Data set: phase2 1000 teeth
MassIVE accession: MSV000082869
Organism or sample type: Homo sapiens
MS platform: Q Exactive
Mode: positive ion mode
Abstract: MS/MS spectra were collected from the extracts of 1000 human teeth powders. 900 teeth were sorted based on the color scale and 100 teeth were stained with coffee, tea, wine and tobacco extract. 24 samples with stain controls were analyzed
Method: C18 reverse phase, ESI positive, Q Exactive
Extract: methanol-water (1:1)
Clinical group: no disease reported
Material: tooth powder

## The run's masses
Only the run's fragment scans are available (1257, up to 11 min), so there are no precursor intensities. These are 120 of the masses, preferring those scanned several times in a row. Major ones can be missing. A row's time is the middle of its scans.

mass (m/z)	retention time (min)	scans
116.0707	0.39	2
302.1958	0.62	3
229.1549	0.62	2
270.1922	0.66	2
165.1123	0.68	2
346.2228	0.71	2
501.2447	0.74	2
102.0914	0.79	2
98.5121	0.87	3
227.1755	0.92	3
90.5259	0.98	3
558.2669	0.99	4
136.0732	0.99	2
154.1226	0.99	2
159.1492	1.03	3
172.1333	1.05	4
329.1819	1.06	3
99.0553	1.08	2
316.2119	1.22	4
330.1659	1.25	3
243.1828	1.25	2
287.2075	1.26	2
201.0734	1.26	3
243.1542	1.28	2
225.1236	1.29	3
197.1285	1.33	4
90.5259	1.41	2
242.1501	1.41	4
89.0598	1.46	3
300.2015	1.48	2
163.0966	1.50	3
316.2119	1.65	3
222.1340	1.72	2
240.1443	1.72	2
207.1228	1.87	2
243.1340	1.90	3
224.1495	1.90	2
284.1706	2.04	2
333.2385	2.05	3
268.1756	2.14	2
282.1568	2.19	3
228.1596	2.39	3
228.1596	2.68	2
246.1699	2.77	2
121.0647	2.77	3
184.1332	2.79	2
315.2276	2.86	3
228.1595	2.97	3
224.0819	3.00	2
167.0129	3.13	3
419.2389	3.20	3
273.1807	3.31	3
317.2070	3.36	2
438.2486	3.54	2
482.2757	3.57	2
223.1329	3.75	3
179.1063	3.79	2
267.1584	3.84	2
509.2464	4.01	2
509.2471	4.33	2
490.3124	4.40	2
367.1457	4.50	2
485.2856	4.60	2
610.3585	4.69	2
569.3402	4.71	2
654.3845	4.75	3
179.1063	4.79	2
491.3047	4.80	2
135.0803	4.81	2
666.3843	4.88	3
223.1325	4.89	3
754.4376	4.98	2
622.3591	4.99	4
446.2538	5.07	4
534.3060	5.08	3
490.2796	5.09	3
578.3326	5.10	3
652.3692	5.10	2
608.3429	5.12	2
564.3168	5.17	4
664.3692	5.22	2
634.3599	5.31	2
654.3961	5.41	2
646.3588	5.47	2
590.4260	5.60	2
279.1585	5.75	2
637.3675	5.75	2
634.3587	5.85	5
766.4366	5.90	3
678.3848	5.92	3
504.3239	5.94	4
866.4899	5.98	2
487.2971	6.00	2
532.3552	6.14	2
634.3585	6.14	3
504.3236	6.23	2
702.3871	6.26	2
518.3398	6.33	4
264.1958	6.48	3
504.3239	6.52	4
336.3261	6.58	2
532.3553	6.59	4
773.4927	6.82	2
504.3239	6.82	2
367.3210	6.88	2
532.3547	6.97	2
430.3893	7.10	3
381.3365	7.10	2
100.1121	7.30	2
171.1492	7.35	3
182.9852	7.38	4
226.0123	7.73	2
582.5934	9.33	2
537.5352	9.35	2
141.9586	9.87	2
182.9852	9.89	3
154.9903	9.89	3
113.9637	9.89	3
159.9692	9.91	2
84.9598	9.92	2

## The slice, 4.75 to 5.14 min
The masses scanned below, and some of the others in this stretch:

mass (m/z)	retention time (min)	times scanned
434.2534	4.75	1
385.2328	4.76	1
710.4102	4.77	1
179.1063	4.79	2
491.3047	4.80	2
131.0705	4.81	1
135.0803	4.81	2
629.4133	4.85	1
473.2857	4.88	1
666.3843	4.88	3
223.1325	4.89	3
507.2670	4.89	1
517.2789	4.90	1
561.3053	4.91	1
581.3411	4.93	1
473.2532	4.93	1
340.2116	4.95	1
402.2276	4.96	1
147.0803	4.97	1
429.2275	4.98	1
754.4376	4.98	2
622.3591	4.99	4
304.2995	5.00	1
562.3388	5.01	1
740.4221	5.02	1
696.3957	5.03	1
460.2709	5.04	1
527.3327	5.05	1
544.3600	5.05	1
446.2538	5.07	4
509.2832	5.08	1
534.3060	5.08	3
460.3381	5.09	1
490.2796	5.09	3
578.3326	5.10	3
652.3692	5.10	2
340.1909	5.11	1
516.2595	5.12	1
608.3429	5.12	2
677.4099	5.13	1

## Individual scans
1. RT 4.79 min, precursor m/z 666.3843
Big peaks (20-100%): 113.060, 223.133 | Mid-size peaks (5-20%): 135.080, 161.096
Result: Ion C35H56NO11+, likely [M+NH4]+ of C35H52O11; structure open. Class: Benzene and substituted derivatives.
Ranked candidates for C35H52O11 [M+NH4]+: C=C(C)C(=O)OCCOCCOCCOc1ccc(C(C)(C)c2ccc(OCCOCCOCCOCCOCCO)cc2)cc1 (in silico): 0.08 | C=C(C)C(=O)OCCOCCOCCOCCOCCOCCOc1ccc(C(C)(C)c2ccc(OCCOCCO)cc2)cc1 (in silico): 0.05 | something else: 0.87

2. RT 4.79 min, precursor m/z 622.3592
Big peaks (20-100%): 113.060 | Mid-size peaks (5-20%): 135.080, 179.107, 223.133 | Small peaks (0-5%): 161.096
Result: Ion formula probably C33H52NO10+.
Ranked candidates for C33H48O10 [M+NH4]+: C=C(C)C(=O)OCCOCCOCCOc1ccc(C(C)(C)c2ccc(OCCOCCOCCOCCO)cc2)cc1 (in silico): 0.15 | something else: 0.85

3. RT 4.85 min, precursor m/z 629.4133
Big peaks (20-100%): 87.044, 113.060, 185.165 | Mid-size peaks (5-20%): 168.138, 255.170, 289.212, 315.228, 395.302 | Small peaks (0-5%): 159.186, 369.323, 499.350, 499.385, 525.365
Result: Fragments with one fitting formula: 113.060 C6H9O2+, 87.044 C4H7O2+. Candidate ion formulas, none certain: C31H57N4O9+ 0.10.

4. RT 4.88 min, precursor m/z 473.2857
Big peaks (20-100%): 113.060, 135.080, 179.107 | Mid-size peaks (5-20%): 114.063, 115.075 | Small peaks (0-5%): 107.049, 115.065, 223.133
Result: Ion formula probably C23H41N2O8+. Another ion of the same compound would help confirm this.

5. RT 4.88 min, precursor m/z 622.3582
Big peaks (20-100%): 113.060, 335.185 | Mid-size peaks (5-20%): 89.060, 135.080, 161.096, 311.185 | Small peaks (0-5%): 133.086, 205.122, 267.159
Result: Ion formula probably C33H52NO10+.
Ranked candidates for C33H48O10 [M+NH4]+: C=C(C)C(=O)OCCOCCOCCOc1ccc(C(C)(C)c2ccc(OCCOCCOCCOCCO)cc2)cc1 (in silico): 0.15 | something else: 0.85

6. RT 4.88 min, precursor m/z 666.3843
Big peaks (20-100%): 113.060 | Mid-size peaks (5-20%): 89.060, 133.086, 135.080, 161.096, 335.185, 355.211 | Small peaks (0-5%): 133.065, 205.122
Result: Ion C35H56NO11+, likely [M+NH4]+ of C35H52O11; structure open. Class: Benzene and substituted derivatives.
Ranked candidates for C35H52O11 [M+NH4]+: C=C(C)C(=O)OCCOCCOCCOc1ccc(C(C)(C)c2ccc(OCCOCCOCCOCCOCCO)cc2)cc1 (in silico): 0.08 | C=C(C)C(=O)OCCOCCOCCOCCOCCOCCOc1ccc(C(C)(C)c2ccc(OCCOCCO)cc2)cc1 (in silico): 0.05 | something else: 0.87

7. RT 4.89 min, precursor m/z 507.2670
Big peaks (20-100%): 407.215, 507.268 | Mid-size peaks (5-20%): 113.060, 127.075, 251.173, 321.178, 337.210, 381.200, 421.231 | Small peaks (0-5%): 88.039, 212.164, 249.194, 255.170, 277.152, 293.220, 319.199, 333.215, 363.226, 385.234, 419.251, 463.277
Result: Ion C24H40N2NaO8+, likely [M+Na]+ of C24H40N2O8; structure open. Class: Carboxylic acids and derivatives.

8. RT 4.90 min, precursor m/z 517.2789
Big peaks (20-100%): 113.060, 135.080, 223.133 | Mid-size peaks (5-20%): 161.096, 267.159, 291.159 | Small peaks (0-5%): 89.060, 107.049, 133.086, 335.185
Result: Ion formula probably C29H41O8+.

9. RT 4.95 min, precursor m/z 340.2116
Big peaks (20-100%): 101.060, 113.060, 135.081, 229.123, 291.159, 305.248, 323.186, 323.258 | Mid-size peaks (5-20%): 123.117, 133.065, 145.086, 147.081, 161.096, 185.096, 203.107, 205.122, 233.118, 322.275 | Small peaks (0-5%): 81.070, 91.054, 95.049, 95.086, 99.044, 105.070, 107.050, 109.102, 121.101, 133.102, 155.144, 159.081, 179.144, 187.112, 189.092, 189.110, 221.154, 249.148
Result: Ion C18H30NO5+, likely [M+NH4]+ of C18H26O5; structure open.

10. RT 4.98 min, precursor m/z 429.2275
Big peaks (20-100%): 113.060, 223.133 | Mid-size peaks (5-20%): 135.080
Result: Ion C25H33O6+, likely [M+H]+ of C25H32O6; structure open. Class: Benzene and substituted derivatives.
Ranked candidates for C25H32O6 [M+H]+: C=C(C)C(=O)OCCOc1ccc(C(C)(C)c2ccc(OCCOCCO)cc2)cc1 (in silico): 0.15 | something else: 0.85

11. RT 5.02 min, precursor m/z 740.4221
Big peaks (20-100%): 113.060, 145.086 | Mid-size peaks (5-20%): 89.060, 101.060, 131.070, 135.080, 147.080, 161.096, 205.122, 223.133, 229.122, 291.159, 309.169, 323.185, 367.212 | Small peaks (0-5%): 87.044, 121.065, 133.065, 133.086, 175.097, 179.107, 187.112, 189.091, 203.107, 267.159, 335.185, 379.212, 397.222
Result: Ion formula probably C38H62NO13+.

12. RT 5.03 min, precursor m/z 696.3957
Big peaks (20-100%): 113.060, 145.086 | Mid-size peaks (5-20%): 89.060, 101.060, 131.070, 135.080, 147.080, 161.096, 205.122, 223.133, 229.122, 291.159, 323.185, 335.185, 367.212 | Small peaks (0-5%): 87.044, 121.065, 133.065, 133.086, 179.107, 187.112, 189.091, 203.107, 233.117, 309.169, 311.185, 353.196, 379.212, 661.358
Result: Ion C36H58NO12+, likely [M+NH4]+ of C36H54O12; structure open.

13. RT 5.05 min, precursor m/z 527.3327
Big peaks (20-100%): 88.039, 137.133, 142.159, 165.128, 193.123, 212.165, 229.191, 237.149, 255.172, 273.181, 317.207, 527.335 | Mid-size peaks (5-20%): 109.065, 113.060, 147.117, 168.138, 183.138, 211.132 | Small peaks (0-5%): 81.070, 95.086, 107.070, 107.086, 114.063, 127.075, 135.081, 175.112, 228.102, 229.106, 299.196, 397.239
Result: Fragments with one fitting formula: 165.128 C11H17O+, 142.159 C9H20N+, 137.133 C10H17+, 113.060 C6H9O2+, 88.039 C3H6NO2+.

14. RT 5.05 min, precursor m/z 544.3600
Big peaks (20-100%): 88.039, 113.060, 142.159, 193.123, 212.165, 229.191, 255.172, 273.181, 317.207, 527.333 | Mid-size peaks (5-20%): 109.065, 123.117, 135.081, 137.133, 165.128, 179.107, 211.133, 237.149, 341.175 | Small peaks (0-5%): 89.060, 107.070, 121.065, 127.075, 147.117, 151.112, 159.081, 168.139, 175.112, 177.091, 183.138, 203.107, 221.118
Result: Precursor loses NH3 to 527.333. Fragments with one fitting formula: 165.128 C11H17O+, 142.159 C9H20N+, 137.133 C10H17+, 113.060 C6H9O2+, 88.039 C3H6NO2+. Candidate ion formulas, none certain: C27H50N3O8+ 0.61.

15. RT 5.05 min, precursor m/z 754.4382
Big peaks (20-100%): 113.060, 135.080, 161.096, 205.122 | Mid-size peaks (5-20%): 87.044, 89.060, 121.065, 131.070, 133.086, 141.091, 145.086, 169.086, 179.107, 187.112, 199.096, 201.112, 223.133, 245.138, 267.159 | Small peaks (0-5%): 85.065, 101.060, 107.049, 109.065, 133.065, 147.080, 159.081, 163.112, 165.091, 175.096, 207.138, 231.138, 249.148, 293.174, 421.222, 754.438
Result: Ion C39H64NO13+, likely [M+NH4]+ of C39H60O13; structure open.
Ranked candidates for C39H60O13 [M+NH4]+: C=C(C)C(=O)OCCOCCOCCOc1ccc(C(C)(C)c2ccc(OCCOCCOCCOCCOCCOCCOCCO)cc2)cc1 (in silico): 0.17 | something else: 0.83

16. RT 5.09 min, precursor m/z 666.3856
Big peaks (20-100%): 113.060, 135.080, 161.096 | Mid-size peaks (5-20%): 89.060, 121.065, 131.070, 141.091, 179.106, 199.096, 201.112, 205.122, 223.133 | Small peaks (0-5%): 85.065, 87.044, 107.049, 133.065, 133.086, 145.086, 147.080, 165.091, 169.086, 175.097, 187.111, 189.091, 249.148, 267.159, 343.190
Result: Ion C35H56NO11+, likely [M+NH4]+ of C35H52O11; structure open. Class: Benzene and substituted derivatives.
Ranked candidates for C35H52O11 [M+NH4]+: C=C(C)C(=O)OCCOCCOCCOc1ccc(C(C)(C)c2ccc(OCCOCCOCCOCCOCCO)cc2)cc1 (in silico): 0.08 | C=C(C)C(=O)OCCOCCOCCOCCOCCOCCOc1ccc(C(C)(C)c2ccc(OCCOCCO)cc2)cc1 (in silico): 0.05 | something else: 0.87

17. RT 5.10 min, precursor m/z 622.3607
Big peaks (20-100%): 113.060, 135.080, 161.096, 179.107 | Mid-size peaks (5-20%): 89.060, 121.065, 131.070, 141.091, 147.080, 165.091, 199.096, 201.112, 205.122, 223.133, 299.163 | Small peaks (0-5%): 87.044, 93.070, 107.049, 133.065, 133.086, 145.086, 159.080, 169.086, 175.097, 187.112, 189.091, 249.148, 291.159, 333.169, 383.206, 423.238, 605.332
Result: Ion formula probably C33H52NO10+.
Ranked candidates for C33H48O10 [M+NH4]+: C=C(C)C(=O)OCCOCCOCCOc1ccc(C(C)(C)c2ccc(OCCOCCOCCOCCO)cc2)cc1 (in silico): 0.15 | something else: 0.85

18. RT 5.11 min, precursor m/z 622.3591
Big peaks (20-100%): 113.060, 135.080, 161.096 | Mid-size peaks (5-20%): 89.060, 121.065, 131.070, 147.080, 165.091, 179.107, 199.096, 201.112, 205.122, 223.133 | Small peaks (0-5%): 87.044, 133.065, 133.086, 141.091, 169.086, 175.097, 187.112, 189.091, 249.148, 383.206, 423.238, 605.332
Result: Ion formula probably C33H52NO10+.
Ranked candidates for C33H48O10 [M+NH4]+: C=C(C)C(=O)OCCOCCOCCOc1ccc(C(C)(C)c2ccc(OCCOCCOCCOCCO)cc2)cc1 (in silico): 0.15 | something else: 0.85

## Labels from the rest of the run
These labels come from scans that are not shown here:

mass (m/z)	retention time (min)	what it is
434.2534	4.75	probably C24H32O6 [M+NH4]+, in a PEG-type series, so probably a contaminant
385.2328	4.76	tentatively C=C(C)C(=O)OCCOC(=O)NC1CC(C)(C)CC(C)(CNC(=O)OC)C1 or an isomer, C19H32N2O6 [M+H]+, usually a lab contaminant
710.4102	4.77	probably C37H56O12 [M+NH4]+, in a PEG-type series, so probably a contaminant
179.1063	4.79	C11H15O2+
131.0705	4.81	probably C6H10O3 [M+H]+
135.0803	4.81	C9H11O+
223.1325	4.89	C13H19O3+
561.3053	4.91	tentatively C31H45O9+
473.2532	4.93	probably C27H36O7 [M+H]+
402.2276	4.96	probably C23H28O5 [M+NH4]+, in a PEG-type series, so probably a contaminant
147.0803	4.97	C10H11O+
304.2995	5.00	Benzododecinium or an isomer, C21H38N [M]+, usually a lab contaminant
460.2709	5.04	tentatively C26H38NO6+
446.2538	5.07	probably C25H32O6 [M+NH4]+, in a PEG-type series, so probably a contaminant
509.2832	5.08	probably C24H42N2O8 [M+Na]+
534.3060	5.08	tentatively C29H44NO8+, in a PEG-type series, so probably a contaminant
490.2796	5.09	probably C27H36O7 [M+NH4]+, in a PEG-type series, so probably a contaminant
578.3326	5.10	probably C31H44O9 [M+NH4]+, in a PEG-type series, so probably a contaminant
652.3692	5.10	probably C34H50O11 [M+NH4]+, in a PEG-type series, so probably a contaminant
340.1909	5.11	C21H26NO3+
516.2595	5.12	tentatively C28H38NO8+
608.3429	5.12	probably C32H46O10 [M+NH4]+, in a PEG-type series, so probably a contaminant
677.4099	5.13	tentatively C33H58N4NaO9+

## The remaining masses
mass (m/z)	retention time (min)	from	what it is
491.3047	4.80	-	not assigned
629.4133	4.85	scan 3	not assigned
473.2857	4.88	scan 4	tentatively C23H41N2O8+
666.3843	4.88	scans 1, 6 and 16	probably C35H52O11 [M+NH4]+, in a PEG-type series, so probably a contaminant
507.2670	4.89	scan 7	probably C24H40N2O8 [M+Na]+
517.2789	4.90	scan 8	tentatively C29H41O8+
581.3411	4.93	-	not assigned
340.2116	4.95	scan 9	probably C18H26O5 [M+NH4]+
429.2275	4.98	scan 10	probably C25H32O6 [M+H]+
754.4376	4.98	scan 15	probably C39H60O13 [M+NH4]+, in a PEG-type series, so probably a contaminant
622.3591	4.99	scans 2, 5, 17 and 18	tentatively C33H52NO10+, in a PEG-type series, so probably a contaminant
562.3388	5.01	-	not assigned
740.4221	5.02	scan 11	tentatively C38H62NO13+, in a PEG-type series, so probably a contaminant
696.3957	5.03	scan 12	probably C36H54O12 [M+NH4]+, in a PEG-type series, so probably a contaminant
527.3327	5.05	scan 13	not assigned
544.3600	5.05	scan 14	not assigned
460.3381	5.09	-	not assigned